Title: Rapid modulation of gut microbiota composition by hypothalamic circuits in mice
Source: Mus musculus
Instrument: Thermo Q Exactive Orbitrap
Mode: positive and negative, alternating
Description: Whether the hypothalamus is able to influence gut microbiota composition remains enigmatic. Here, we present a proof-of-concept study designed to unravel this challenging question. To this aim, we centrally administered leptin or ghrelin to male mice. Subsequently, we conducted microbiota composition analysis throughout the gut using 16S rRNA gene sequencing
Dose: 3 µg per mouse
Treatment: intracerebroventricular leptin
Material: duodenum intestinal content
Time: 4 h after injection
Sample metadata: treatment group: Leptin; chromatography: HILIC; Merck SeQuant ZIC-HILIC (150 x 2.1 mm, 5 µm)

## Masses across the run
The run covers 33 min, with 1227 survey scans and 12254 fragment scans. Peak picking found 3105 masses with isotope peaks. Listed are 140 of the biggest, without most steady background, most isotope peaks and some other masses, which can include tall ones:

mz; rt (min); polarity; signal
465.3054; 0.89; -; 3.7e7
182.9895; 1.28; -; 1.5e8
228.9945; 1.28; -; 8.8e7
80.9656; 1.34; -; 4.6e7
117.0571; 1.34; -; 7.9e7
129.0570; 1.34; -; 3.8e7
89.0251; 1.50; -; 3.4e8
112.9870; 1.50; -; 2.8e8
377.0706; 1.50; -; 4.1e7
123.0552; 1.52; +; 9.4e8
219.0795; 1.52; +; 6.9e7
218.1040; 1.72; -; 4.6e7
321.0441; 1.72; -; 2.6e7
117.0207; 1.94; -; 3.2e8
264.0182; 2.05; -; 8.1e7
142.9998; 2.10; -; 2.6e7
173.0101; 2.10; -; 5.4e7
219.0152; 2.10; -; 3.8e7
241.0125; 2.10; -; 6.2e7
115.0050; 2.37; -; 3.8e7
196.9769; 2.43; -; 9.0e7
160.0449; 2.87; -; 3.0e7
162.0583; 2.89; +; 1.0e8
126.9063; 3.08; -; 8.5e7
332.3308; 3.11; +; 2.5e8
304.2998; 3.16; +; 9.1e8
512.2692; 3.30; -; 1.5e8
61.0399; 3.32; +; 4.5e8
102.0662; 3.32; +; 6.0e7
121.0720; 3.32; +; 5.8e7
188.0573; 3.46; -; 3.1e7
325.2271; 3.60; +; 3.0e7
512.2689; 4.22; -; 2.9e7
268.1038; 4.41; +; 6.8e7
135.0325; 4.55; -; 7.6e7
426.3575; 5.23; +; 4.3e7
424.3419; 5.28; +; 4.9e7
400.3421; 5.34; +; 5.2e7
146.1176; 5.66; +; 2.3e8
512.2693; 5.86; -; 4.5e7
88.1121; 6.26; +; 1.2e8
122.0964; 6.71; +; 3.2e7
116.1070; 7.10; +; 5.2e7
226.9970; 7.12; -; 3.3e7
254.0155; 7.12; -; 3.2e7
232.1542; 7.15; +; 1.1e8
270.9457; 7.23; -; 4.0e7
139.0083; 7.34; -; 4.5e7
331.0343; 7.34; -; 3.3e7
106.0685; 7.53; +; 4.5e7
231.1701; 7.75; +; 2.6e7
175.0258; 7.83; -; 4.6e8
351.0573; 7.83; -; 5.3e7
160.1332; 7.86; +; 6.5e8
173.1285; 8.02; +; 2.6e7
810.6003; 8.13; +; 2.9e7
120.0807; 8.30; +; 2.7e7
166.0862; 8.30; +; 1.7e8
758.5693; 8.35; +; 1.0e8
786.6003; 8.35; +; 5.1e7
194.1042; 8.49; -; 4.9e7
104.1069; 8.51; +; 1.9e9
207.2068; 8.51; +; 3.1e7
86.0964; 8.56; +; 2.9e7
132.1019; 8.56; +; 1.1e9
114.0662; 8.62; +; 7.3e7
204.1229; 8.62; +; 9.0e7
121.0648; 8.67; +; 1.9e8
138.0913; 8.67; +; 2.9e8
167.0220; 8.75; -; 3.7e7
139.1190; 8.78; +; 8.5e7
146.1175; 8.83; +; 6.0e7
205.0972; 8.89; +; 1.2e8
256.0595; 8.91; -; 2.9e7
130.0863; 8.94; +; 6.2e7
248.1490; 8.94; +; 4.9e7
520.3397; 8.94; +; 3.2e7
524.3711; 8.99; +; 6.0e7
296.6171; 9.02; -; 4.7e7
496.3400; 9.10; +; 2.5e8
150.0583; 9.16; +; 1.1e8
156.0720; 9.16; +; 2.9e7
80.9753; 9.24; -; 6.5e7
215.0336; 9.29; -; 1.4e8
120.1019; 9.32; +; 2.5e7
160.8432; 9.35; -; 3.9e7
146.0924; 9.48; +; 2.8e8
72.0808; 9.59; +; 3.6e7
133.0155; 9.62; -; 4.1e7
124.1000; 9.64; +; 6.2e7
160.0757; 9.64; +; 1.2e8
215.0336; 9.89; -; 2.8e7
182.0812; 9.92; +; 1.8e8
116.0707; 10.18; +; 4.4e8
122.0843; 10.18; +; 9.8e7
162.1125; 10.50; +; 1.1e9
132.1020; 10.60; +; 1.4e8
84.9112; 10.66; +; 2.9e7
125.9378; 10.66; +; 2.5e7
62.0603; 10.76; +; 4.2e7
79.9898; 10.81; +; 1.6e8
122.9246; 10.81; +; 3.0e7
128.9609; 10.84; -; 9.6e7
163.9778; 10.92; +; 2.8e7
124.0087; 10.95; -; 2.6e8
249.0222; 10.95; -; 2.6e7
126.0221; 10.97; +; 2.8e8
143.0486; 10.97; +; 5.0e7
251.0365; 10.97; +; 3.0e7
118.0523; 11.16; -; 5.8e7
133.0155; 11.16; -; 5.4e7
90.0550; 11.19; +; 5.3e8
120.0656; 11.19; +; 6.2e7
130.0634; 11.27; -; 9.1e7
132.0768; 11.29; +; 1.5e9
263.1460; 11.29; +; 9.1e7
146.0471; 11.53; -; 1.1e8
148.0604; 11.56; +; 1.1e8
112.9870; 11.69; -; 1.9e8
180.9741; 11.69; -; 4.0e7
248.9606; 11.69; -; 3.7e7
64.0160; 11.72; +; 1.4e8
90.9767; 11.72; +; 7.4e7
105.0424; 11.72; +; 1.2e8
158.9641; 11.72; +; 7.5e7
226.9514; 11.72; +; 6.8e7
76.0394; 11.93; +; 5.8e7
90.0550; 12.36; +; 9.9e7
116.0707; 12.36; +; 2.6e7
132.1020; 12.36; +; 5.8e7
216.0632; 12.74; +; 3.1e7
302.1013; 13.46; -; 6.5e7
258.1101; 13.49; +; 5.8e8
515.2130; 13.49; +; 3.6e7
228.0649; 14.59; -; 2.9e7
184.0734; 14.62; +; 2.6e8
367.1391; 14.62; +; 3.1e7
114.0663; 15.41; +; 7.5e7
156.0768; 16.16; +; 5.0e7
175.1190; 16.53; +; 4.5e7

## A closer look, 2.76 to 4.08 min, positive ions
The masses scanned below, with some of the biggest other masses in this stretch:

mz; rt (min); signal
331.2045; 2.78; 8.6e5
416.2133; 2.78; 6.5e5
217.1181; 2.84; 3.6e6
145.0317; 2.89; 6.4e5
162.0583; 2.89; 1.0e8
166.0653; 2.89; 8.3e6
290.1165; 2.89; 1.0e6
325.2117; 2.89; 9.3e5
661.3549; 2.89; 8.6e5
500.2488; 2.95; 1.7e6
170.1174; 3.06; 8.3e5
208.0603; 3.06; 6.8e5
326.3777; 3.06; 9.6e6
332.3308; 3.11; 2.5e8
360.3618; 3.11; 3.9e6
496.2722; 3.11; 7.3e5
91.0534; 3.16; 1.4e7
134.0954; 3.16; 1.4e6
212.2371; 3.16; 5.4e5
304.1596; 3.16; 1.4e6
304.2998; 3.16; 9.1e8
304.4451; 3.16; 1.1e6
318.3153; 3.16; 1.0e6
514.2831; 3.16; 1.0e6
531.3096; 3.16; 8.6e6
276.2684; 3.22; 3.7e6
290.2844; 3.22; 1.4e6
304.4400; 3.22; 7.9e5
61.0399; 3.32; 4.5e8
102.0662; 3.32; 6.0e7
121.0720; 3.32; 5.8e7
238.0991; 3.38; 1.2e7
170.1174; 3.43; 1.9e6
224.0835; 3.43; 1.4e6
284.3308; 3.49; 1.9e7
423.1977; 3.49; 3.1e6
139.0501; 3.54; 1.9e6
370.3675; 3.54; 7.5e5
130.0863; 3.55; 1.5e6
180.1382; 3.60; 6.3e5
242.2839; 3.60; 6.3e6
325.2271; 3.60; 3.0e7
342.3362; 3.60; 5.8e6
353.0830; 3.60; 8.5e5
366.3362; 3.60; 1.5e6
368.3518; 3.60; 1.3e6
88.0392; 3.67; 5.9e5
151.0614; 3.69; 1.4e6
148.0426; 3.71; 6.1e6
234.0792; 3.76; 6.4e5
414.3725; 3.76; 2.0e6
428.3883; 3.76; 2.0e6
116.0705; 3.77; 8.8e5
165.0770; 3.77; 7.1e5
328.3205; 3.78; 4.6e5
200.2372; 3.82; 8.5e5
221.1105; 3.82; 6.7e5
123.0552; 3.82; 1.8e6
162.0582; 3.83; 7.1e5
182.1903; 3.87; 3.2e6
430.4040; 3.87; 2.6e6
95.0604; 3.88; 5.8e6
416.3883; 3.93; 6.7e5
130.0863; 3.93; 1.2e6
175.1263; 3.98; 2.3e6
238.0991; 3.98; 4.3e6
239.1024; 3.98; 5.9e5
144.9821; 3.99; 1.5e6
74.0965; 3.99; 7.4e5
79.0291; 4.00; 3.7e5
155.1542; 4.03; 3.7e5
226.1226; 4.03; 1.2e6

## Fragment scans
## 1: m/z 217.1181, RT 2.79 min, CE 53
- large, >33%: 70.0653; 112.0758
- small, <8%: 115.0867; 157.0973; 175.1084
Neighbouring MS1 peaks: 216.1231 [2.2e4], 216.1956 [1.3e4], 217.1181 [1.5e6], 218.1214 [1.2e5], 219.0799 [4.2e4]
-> Neutral formula C9H16N2O4 ([M+H]+); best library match 2,5-Bis(acetylamino)pentanoic acid, SMILES CC(=O)NCCCC(NC(C)=O)C(=O)O. Isomers are not excluded. (Organic acids and derivatives > Carboxylic acids and derivatives).
Assigned peaks:
- 70.0653: C4H8N+ (C5H9NO4 lost)
- 112.0758: C6H10NO+ (C3H7NO3 lost)
- 115.0867: C5H11N2O+ (C4H6O3 lost)
- 157.0973: C7H13N2O2+ (C2H4O2 lost)
- 175.1084: C7H15N2O3+ (C2H2O lost)

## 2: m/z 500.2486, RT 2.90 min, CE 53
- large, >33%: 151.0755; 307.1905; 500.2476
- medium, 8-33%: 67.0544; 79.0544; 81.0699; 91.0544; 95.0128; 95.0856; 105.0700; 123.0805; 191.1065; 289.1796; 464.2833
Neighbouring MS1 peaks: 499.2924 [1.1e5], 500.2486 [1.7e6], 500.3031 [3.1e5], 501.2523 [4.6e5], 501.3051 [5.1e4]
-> C24H38NO10+; most likely C24H34O10 as [M+NH4]+. No structure assigned. Confidence 0.97.
Assigned peaks:
- 67.0544: C5H7+
- 79.0544: C6H7+
- 81.0699: C6H9+
- 91.0544: C7H7+
- 95.0128: C5H3O2+
- 95.0856: C7H11+
- 105.0700: C8H9+
- 123.0805: C8H11O+
- 151.0755: C9H11O2+
- 191.1065: C12H15O2+
- 289.1796: C18H25O3+
- 307.1905: C18H27O4+ (C6H11NO6 lost)
- 500.2476: precursor

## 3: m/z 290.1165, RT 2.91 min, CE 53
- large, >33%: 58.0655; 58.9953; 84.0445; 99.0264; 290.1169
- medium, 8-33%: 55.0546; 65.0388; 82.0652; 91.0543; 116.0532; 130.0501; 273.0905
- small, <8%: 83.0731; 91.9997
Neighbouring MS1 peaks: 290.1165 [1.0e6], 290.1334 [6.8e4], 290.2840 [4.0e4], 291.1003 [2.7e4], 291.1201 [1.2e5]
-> Level 4: C11H19N3O4S | [M+H]+.
Assigned peaks:
- 55.0546: C4H7+
- 58.0655: C3H8N+
- 58.9953: C2H3S+
- 65.0388: C5H5+
- 82.0652: C5H8N+
- 84.0445: C4H6NO+
- 91.0543: C7H7+ (C4H13N3O4S lost)
- 99.0264: C5H7S+ (C6H13N3O4 lost)
- 116.0532: C5H10NS+ (C6H10N2O4 lost)
- 130.0501: C5H8NO3+ (C6H12N2OS lost)
- 273.0905: C11H17N2O4S+ (NH3 lost)
- 290.1169: precursor

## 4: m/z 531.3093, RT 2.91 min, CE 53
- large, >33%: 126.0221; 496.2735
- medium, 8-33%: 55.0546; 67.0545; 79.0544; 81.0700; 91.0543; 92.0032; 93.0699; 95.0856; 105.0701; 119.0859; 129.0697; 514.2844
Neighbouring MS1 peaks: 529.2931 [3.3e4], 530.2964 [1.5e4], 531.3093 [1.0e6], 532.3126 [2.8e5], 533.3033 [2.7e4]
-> Best ion formula, uncertain: C26H47N2O7S+. Another ion of the same compound would help confirm this. Confidence 0.68.
Assigned peaks:
- 55.0546: C4H7+
- 67.0545: C5H7+
- 79.0544: C6H7+
- 81.0700: C6H9+
- 91.0543: C7H7+
- 93.0699: C7H9+
- 95.0856: C7H11+
- 105.0701: C8H9+
- 119.0859: C9H11+
- 126.0221: C2H8NO3S+
- 129.0697: C10H9+
- 496.2735: C26H42NO6S+ (H2O + NH3 lost)
- 514.2844: C26H44NO7S+ (NH3 lost)

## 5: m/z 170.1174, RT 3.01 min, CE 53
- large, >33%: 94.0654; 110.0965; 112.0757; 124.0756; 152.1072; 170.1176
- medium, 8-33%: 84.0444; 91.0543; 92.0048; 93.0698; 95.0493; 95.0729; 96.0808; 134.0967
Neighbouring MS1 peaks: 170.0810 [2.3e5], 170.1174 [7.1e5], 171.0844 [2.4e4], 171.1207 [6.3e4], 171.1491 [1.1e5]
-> Ion formula C9H16NO2+; adduct and structure open. Confidence 0.99.
Assigned peaks:
- 84.0444: C4H6NO+ (C5H10O lost)
- 91.0543: C7H7+
- 93.0698: C7H9+ (C2H7NO2 lost)
- 94.0654: C6H8N+ (C3H8O2 lost)
- 95.0493: C6H7O+ (C3H9NO lost)
- 96.0808: C6H10N+ (C3H6O2 lost)
- 110.0965: C7H12N+ (C2H4O2 lost)
- 112.0757: C6H10NO+ (C3H6O lost)
- 124.0756: C7H10NO+ (C2H6O lost)
- 134.0967: C9H12N+ (2 H2O lost)
- 152.1072: C9H14NO+ (H2O lost)
- 170.1176: precursor

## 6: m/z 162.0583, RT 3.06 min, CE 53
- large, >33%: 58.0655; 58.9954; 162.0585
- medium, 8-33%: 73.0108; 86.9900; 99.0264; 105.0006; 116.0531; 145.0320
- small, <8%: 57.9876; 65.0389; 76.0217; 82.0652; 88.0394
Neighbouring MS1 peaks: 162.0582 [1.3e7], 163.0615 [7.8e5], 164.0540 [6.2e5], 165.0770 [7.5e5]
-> Ion formula C6H12NO2S+; adduct and structure open. Confidence 1.00. Likely class: Carboxylic acids and derivatives.
Assigned peaks:
- 58.0655: C3H8N+ (C3H4O2S lost)
- 58.9954: C2H3S+ (C4H9NO2 lost)
- 73.0108: C3H5S+ (C3H7NO2 lost)
- 86.9900: C3H3OS+ (C3H9NO lost)
- 88.0394: C3H6NO2+ (C3H6S lost)
- 99.0264: C5H7S+ (CH5NO2 lost)
- 105.0006: C3H5O2S+ (C3H7N lost)
- 116.0531: C5H10NS+ (CH2O2 lost)
- 145.0320: C6H9O2S+ (NH3 lost)
- 162.0585: precursor

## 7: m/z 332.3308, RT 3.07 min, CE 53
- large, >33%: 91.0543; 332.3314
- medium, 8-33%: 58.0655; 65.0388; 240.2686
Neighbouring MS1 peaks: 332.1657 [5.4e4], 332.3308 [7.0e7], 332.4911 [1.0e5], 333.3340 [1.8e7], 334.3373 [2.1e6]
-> Ion formula C23H42N+; adduct and structure open. Confidence 1.00. Likely class: Benzene and substituted derivatives.
Assigned peaks:
- 58.0655: C3H8N+
- 65.0388: C5H5+
- 91.0543: C7H7+
- 240.2686: C16H34N+ (C7H8 lost)
- 332.3314: precursor

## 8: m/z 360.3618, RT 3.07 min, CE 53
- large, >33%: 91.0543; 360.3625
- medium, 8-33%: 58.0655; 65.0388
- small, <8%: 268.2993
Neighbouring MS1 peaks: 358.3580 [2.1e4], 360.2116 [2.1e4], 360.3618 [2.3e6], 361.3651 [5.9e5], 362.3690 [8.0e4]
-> [M]+ of C25H46N: Cetalkonium, CCCCCCCCCCCCCCCC[N+](C)(C)Cc1ccccc1, or an isomer much like it. Confidence 0.96. Likely class: Benzene and substituted derivatives.
Assigned peaks:
- 58.0655: C3H8N+
- 65.0388: C5H5+
- 91.0543: C7H7+
- 268.2993: C18H38N+ (C7H8 lost)
- 360.3625: precursor

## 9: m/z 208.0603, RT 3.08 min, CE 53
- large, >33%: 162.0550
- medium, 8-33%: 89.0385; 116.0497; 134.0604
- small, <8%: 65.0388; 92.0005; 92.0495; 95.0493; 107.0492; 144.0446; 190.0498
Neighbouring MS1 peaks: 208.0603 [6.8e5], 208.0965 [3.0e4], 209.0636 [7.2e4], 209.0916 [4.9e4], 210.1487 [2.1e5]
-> C10H10NO4+; most likely C10H9NO4 as [M+H]+. No structure assigned. Confidence 0.96. Likely class: Indoles and derivatives.
Assigned peaks:
- 65.0388: C5H5+ (C5H5NO4 lost)
- 89.0385: C7H5+ (C3H5NO4 lost)
- 107.0492: C7H7O+ (C3H3NO3 lost)
- 116.0497: C8H6N+ (C2H4O4 lost)
- 134.0604: C8H8NO+ (C2H2O3 lost)
- 144.0446: C9H6NO+ (CH2O2 + H2O lost)
- 162.0550: C9H8NO2+ (CH2O2 lost)
- 190.0498: C10H8NO3+ (H2O lost)
Candidates for C10H9NO4 [M+H]+, with the chance of each:
- 2-(7-hydroxy-2-oxo-1,3-dihydroindol-3-yl)acetic acid, O=C(O)CC1C(=O)Nc2c(O)cccc21, p=0.14
- 2-(6-hydroxy-2-oxo-1,3-dihydroindol-3-yl)acetic acid, O=C(O)CC1C(=O)Nc2cc(O)ccc21, p=0.05
- 2-(5-hydroxy-2-oxo-1,3-dihydroindol-3-yl)acetic acid, O=C(O)CC1C(=O)Nc2ccc(O)cc21 (in silico), p=0.03
- none of these, p=0.78

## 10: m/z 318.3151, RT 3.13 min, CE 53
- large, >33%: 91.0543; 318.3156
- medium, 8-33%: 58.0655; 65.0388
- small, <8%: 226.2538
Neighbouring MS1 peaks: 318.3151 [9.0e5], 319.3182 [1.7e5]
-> Ion formula C22H40N+; adduct and structure open. Confidence 1.00. Likely class: Benzene and substituted derivatives.
Assigned peaks:
- 58.0655: C3H8N+
- 65.0388: C5H5+
- 91.0543: C7H7+
- 226.2538: C15H32N+ (C7H8 lost)
- 318.3156: precursor

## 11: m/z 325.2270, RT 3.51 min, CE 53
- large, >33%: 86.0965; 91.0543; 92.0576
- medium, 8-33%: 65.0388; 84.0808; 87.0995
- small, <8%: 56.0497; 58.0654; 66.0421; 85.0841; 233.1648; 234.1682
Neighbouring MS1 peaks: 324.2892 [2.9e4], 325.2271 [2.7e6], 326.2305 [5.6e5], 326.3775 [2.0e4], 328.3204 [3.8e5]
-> C21H29N2O, seen as [M]+; assigned to Denatonium, CC[N+](CC)(CC(=O)Nc1c(C)cccc1C)Cc1ccccc1. Confidence 0.92. Likely class: Carboxylic acids and derivatives.
Assigned peaks:
- 58.0654: C3H8N+
- 65.0388: C5H5+
- 84.0808: C5H10N+
- 86.0965: C5H12N+
- 91.0543: C7H7+ benzyl/tropylium
Candidates for C21H29N2O [M]+, with the chance of each:
- Denatonium, CC[N+](CC)(CC(=O)Nc1c(C)cccc1C)Cc1ccccc1, p=0.92
- none of these, p=0.08

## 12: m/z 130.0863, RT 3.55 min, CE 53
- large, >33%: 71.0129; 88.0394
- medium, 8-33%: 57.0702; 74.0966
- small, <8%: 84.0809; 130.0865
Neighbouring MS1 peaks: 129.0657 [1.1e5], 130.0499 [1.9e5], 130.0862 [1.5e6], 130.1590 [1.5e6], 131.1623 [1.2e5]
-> C6H12NO2+; most likely C6H11NO2 as [M+H]+. No structure assigned. Confidence 0.95.
Assigned peaks:
- 57.0702: C4H9+ (C2H3NO2 lost)
- 71.0129: C3H3O2+ (C3H9N lost)
- 74.0966: C4H12N+ (C2O2 lost)
- 84.0809: C5H10N+ (CH2O2 lost)
- 88.0394: C3H6NO2+ (C3H6 lost)
- 130.0865: precursor
Candidates for C6H11NO2 [M+H]+, with the chance of each:
- CC(C)NC(=O)C=CO (in silico), p=0.09
- 3-propoxyprop-2-enamide, CCCOC=CC(N)=O, p=0.03
- 3-hydroxy-N-propylprop-2-enamide, CCCNC(=O)C=CO, p=0.03
- none of these, p=0.85

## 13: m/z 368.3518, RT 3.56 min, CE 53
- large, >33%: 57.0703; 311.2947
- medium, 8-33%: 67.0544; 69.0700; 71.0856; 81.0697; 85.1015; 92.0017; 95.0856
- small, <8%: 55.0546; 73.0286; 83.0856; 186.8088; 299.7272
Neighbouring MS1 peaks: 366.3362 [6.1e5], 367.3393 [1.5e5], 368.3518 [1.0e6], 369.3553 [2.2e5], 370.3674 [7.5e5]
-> Best ion formula, uncertain: C23H46NO2+. Confidence 0.59.
Assigned peaks:
- 55.0546: C4H7+
- 57.0703: C4H9+
- 67.0544: C5H7+
- 69.0700: C5H9+
- 71.0856: C5H11+
- 73.0286: C3H5O2+
- 81.0697: C6H9+
- 83.0856: C6H11+
- 85.1015: C6H13+
- 95.0856: C7H11+
- 311.2947: C20H39O2+ (C3H7N lost)

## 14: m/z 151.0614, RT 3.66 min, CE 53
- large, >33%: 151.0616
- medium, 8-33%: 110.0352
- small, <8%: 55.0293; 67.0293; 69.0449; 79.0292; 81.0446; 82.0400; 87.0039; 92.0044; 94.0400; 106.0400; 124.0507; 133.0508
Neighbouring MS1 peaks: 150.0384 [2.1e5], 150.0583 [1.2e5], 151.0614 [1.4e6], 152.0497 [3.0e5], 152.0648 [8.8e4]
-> Ion formula C6H7N4O+; adduct and structure open. Confidence 1.00. Likely class: Imidazopyrimidines.
Assigned peaks:
- 55.0293: C2H3N2+ (C4H4N2O lost)
- 67.0293: C3H3N2+ (C3H4N2O lost)
- 69.0449: C3H5N2+ (C3H2N2O lost)
- 79.0292: C4H3N2+ (C2H4N2O lost)
- 81.0446: C4H5N2+ (C2H2N2O lost)
- 82.0400: C3H4N3+ (C3H3NO lost)
- 94.0400: C4H4N3+ (C2H3NO lost)
- 106.0400: C5H4N3+ (CH3NO lost)
- 110.0352: C4H4N3O+ (C2H3N lost)
- 124.0507: C5H6N3O+ (HCN lost)
- 133.0508: C6H5N4+ (H2O lost)
- 151.0616: precursor

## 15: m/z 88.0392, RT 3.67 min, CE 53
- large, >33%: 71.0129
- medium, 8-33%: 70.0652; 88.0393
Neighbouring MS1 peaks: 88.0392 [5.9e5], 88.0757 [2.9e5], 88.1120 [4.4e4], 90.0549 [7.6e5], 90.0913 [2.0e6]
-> Ion formula C3H6NO2+; adduct and structure open. Confidence 1.00.
Assigned peaks:
- 71.0129: C3H3O2+ (NH3 lost)
- 88.0393: precursor

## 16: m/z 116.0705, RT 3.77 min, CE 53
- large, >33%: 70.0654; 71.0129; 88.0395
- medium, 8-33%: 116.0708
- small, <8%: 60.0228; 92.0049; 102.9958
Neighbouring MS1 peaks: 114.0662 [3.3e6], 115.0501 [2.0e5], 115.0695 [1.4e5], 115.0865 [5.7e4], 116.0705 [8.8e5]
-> C5H10NO2+; most likely C5H9NO2 as [M+H]+. No structure assigned. Confidence 0.97.
Assigned peaks:
- 70.0654: C4H8N+ (CH2O2 lost)
- 71.0129: C3H3O2+ (C2H7N lost)
- 88.0395: C3H6NO2+ (C2H4 lost)
- 116.0708: precursor

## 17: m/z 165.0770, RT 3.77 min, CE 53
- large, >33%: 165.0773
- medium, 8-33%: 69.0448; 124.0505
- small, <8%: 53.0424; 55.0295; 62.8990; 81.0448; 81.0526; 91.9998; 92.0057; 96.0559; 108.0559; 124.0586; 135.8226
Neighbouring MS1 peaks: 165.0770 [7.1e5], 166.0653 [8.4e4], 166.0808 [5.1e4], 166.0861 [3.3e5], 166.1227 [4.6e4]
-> Ion formula C7H9N4O+; adduct and structure open. Confidence 1.00. Likely class: Imidazopyrimidines.
Assigned peaks:
- 55.0295: C2H3N2+ (C5H6N2O lost)
- 69.0448: C3H5N2+ (C4H4N2O lost)
- 81.0448: C4H5N2+ (C3H4N2O lost)
- 91.9998: C4N2O+•
- 96.0559: C4H6N3+ (C3H3NO lost)
- 108.0559: C5H6N3+ (C2H3NO lost)
- 124.0505: C5H6N3O+ (C2H3N lost)
- 165.0773: precursor

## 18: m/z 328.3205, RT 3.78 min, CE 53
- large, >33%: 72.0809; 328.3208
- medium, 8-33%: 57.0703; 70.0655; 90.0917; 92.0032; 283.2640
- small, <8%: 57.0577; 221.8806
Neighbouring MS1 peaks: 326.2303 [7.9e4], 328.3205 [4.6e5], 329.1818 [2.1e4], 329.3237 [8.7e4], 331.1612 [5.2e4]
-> C20H42NO2+; most likely C20H41NO2 as [M+H]+. No structure assigned. Confidence 0.98. Likely class: Fatty Acyls.
Assigned peaks:
- 57.0703: C4H9+
- 70.0655: C4H8N+
- 72.0809: C4H10N+
- 90.0917: C4H12NO+
- 283.2640: C18H35O2+ (C2H7N lost)
- 328.3208: precursor
Candidates for C20H41NO2 [M+H]+, with the chance of each:
- 2-(dimethylamino)ethyl hexadecanoate, CCCCCCCCCCCCCCCC(=O)OCCN(C)C, p=0.16
- 1-(dimethylamino)ethyl hexadecanoate, CCCCCCCCCCCCCCCC(=O)OC(C)N(C)C, p=0.09
- none of these, p=0.75

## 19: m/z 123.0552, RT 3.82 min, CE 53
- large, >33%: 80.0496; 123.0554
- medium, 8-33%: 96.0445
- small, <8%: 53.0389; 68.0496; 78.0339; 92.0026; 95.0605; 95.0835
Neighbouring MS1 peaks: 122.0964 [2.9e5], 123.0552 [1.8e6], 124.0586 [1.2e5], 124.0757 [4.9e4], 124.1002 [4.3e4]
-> Nicotinamide, C6H6N2O, [M+H]+, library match (level 2). SMILES NC(=O)c1cccnc1 A positional isomer or stereoisomer could give the same spectrum. (Organoheterocyclic compounds > Pyridines and derivatives).
Assigned peaks:
- 53.0389: C4H5+ (C2H2N2O lost)
- 68.0496: C4H6N+ (C2HNO lost)
- 78.0339: C5H4N+ (CH3NO lost)
- 80.0496: C5H6N+ (HNCO lost)
- 96.0445: C5H6NO+ (HCN lost)
- 123.0554: precursor

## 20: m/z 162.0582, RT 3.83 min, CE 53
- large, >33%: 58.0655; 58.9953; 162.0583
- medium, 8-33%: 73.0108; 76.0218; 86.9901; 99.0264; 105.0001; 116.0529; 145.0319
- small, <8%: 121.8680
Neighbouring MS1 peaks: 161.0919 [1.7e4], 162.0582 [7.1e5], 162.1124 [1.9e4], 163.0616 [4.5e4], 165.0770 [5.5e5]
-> C6H12NO2S+; most likely C6H11NO2S as [M+H]+. No structure assigned. Confidence 1.00. Likely class: Carboxylic acids and derivatives.
Assigned peaks:
- 58.0655: C3H8N+ (C3H4O2S lost)
- 58.9953: C2H3S+ (C4H9NO2 lost)
- 73.0108: C3H5S+ (C3H7NO2 lost)
- 76.0218: C2H6NS+ (C4H6O2 lost)
- 86.9901: C3H3OS+ (C3H9NO lost)
- 99.0264: C5H7S+ (CH5NO2 lost)
- 105.0001: C3H5O2S+ (C3H7N lost)
- 116.0529: C5H10NS+ (CH2O2 lost)
- 145.0319: C6H9O2S+ (NH3 lost)
- 162.0583: precursor
Candidates for C6H11NO2S [M+H]+, with the chance of each:
- CC1(C)NC(C(=O)O)CS1, p=0.29
- 2-ethyl-1,3-thiazolidine-4-carboxylic acid, CCC1NC(C(=O)O)CS1, p=0.24
- 6-methylthiomorpholine-3-carboxylic acid, CC1CNC(C(=O)O)CS1, p=0.04
- none of these, p=0.43

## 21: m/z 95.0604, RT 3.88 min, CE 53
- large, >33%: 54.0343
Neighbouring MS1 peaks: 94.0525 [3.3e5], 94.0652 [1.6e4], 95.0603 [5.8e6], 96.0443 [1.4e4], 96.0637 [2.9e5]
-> Ion formula C5H7N2+; adduct and structure open. May be an in-source fragment. Confidence 1.00.
Assigned peaks:
- 54.0343: C3H4N+ (C2H3N lost)

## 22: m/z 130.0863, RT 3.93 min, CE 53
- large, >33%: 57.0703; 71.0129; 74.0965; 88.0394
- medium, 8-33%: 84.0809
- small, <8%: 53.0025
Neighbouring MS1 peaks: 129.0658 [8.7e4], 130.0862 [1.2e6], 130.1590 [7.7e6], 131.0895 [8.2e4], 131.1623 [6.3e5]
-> C6H12NO2+; most likely C6H11NO2 as [M+H]+. No structure assigned. Confidence 0.90.
Assigned peaks:
- 53.0025: C3HO+
- 57.0703: C4H9+ (C2H3NO2 lost)
- 71.0129: C3H3O2+ (C3H9N lost)
- 74.0965: C4H12N+ (C2O2 lost)
- 84.0809: C5H10N+ (CH2O2 lost)
- 88.0394: C3H6NO2+ (C3H6 lost)
Candidates for C6H11NO2 [M+H]+, with the chance of each:
- CC(C)NC(=O)C=CO (in silico), p=0.09
- 3-propoxyprop-2-enamide, CCCOC=CC(N)=O, p=0.03
- 3-hydroxy-N-propylprop-2-enamide, CCCNC(=O)C=CO, p=0.03
- none of these, p=0.85

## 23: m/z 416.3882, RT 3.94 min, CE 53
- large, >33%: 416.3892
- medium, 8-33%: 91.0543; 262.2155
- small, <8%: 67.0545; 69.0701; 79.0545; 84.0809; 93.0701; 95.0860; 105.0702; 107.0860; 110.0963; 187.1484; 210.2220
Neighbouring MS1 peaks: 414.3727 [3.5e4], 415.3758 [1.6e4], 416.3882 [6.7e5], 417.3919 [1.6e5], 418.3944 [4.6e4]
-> Best ion formula, uncertain: C28H50NO+. This spectrum alone may not be enough to confirm it. Confidence 0.75.
Assigned peaks:
- 67.0545: C5H7+
- 69.0701: C5H9+
- 79.0545: C6H7+
- 84.0809: C5H10N+
- 91.0543: C7H7+
- 93.0701: C7H9+
- 95.0860: C7H11+
- 105.0702: C8H9+
- 107.0860: C8H11+
- 110.0963: C7H12N+
- 187.1484: C14H19+
- 210.2220: C14H28N+
- 416.3892: precursor

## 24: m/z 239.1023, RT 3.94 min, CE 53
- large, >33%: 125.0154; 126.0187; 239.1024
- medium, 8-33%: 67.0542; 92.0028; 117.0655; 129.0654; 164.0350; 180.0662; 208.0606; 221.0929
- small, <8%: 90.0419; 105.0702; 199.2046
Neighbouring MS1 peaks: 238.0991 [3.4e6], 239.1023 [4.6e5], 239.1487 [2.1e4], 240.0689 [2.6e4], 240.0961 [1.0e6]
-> Ion formula C13H17ClNO+; adduct and structure open. The selected precursor is its M+1 isotope peak.

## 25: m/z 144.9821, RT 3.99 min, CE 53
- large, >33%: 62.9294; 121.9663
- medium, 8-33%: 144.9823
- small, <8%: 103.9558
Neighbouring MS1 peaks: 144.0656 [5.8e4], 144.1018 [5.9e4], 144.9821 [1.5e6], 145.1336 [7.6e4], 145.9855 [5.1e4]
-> Likely inorganic or metal-containing ion. Confidence 0.80.

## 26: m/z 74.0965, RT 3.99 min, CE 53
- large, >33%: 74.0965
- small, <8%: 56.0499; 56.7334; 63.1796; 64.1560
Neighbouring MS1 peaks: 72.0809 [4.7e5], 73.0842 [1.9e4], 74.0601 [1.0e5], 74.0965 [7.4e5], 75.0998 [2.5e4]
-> Ion formula C4H12N+; adduct and structure open. A better scan would help confirm this.

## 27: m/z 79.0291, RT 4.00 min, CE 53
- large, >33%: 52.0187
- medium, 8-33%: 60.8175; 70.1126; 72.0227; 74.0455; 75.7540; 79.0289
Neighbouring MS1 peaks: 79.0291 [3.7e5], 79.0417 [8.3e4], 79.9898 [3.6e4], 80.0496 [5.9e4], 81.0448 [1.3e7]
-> C4H3N2+; most likely C4H2N2 as [M+H]+. No structure assigned. Confidence 0.85.
Assigned peaks:
- 52.0187: C3H2N+ (HCN lost)
- 79.0289: precursor
Candidates for C4H2N2 [M+H]+, with the chance of each:
- fumaronitrile, N#CC=CC#N, p=0.12
- none of these, p=0.88

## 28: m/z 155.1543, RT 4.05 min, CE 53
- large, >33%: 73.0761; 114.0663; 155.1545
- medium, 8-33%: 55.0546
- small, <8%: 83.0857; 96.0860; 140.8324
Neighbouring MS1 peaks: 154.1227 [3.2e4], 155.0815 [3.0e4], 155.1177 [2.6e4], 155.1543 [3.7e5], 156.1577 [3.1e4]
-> Best ion formula, uncertain: C9H19N2+.

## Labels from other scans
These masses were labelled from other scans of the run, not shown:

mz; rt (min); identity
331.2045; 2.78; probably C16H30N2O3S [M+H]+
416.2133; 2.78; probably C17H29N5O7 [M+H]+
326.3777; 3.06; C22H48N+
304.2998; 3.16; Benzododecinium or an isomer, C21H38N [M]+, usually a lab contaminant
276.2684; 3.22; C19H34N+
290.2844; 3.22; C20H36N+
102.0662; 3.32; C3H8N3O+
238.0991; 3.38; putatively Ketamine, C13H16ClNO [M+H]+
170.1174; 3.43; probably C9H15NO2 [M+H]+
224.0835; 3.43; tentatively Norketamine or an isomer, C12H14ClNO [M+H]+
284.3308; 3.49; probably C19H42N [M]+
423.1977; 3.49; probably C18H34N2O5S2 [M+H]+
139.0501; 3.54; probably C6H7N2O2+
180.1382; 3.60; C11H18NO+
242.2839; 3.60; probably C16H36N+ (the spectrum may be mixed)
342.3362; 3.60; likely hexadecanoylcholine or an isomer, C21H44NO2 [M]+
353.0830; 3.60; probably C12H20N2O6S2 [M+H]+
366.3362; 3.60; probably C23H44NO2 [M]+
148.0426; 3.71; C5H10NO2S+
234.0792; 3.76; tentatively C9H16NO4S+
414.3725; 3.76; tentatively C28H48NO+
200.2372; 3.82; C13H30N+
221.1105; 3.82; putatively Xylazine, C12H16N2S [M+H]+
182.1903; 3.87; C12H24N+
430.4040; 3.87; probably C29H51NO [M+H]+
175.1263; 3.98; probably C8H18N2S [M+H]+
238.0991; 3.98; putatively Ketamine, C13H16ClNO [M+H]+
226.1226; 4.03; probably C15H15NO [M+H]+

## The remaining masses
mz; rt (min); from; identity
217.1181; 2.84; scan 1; putatively 2,5-Bis(acetylamino)pentanoic acid, C9H16N2O4 [M+H]+
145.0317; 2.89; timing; probably an in-source fragment of the molecule that gives 162.0583 (C6H12NO2S+)
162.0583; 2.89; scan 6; C6H12NO2S+
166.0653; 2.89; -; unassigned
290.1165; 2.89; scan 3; probably C11H19N3O4S [M+H]+
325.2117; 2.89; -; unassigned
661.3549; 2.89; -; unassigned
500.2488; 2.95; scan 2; probably C24H34O10 [M+NH4]+
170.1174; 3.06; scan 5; C9H16NO2+
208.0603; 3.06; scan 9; probably C10H9NO4 [M+H]+
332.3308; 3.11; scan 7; C23H42N+
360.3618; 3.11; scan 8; Cetalkonium or an isomer, C25H46N [M]+, usually a lab contaminant
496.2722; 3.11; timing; probably [M+H-H2O]+ of the molecule that gives 531.3096 (tentatively C26H43NO7S)
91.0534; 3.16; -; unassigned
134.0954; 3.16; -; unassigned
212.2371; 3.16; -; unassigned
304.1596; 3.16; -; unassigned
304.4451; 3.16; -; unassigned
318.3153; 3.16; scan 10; C22H40N+
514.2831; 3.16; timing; probably [M+H]+ of the molecule that gives 531.3096 (tentatively C26H43NO7S)
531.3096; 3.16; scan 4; tentatively C26H47N2O7S+, which with 514.2831 and 496.2722 fits [M+NH4]+ of C26H43NO7S
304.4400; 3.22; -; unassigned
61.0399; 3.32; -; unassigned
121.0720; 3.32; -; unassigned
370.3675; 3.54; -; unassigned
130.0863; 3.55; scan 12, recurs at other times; probably C6H11NO2 [M+H]+ (perhaps background, or a peak's tail)
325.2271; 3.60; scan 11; Denatonium, C21H29N2O [M]+, usually a lab contaminant
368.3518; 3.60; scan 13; tentatively C23H46NO2+
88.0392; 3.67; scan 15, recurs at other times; C3H6NO2+ (perhaps background, or a peak's tail)
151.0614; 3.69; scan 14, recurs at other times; C6H7N4O+ (perhaps background, or a peak's tail)
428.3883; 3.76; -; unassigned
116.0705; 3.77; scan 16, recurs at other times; probably C5H9NO2 [M+H]+ (perhaps background, or a peak's tail)
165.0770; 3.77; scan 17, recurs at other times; C7H9N4O+ (perhaps background, or a peak's tail)
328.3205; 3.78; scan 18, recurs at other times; probably C20H41NO2 [M+H]+ (perhaps background, or a peak's tail)
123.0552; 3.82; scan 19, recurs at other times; putatively Nicotinamide, C6H6N2O [M+H]+ (perhaps background, or a peak's tail)
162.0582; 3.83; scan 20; probably C6H11NO2S [M+H]+
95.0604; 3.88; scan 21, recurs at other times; C5H7N2+ (perhaps background, or a peak's tail)
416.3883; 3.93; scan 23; tentatively C28H50NO+
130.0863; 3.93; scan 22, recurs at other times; probably C6H11NO2 [M+H]+ (perhaps background, or a peak's tail)
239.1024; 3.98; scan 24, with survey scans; probably an isotope peak of 238.0991
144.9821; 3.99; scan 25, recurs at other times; probably an inorganic or metal-containing ion (perhaps background, or a peak's tail)
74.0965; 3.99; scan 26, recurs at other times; probably C4H12N+ (perhaps background, or a peak's tail)
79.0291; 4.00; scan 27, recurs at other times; probably C4H2N2 [M+H]+ (perhaps background, or a peak's tail)
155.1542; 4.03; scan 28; tentatively C9H19N2+

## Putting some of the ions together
- At 3.16 min, 3 masses probably come from one molecule, C26H43NO7S: 531.3096 [M+NH4]+, 514.2831 [M+H]+ and 496.2722 [M+H-H2O]+.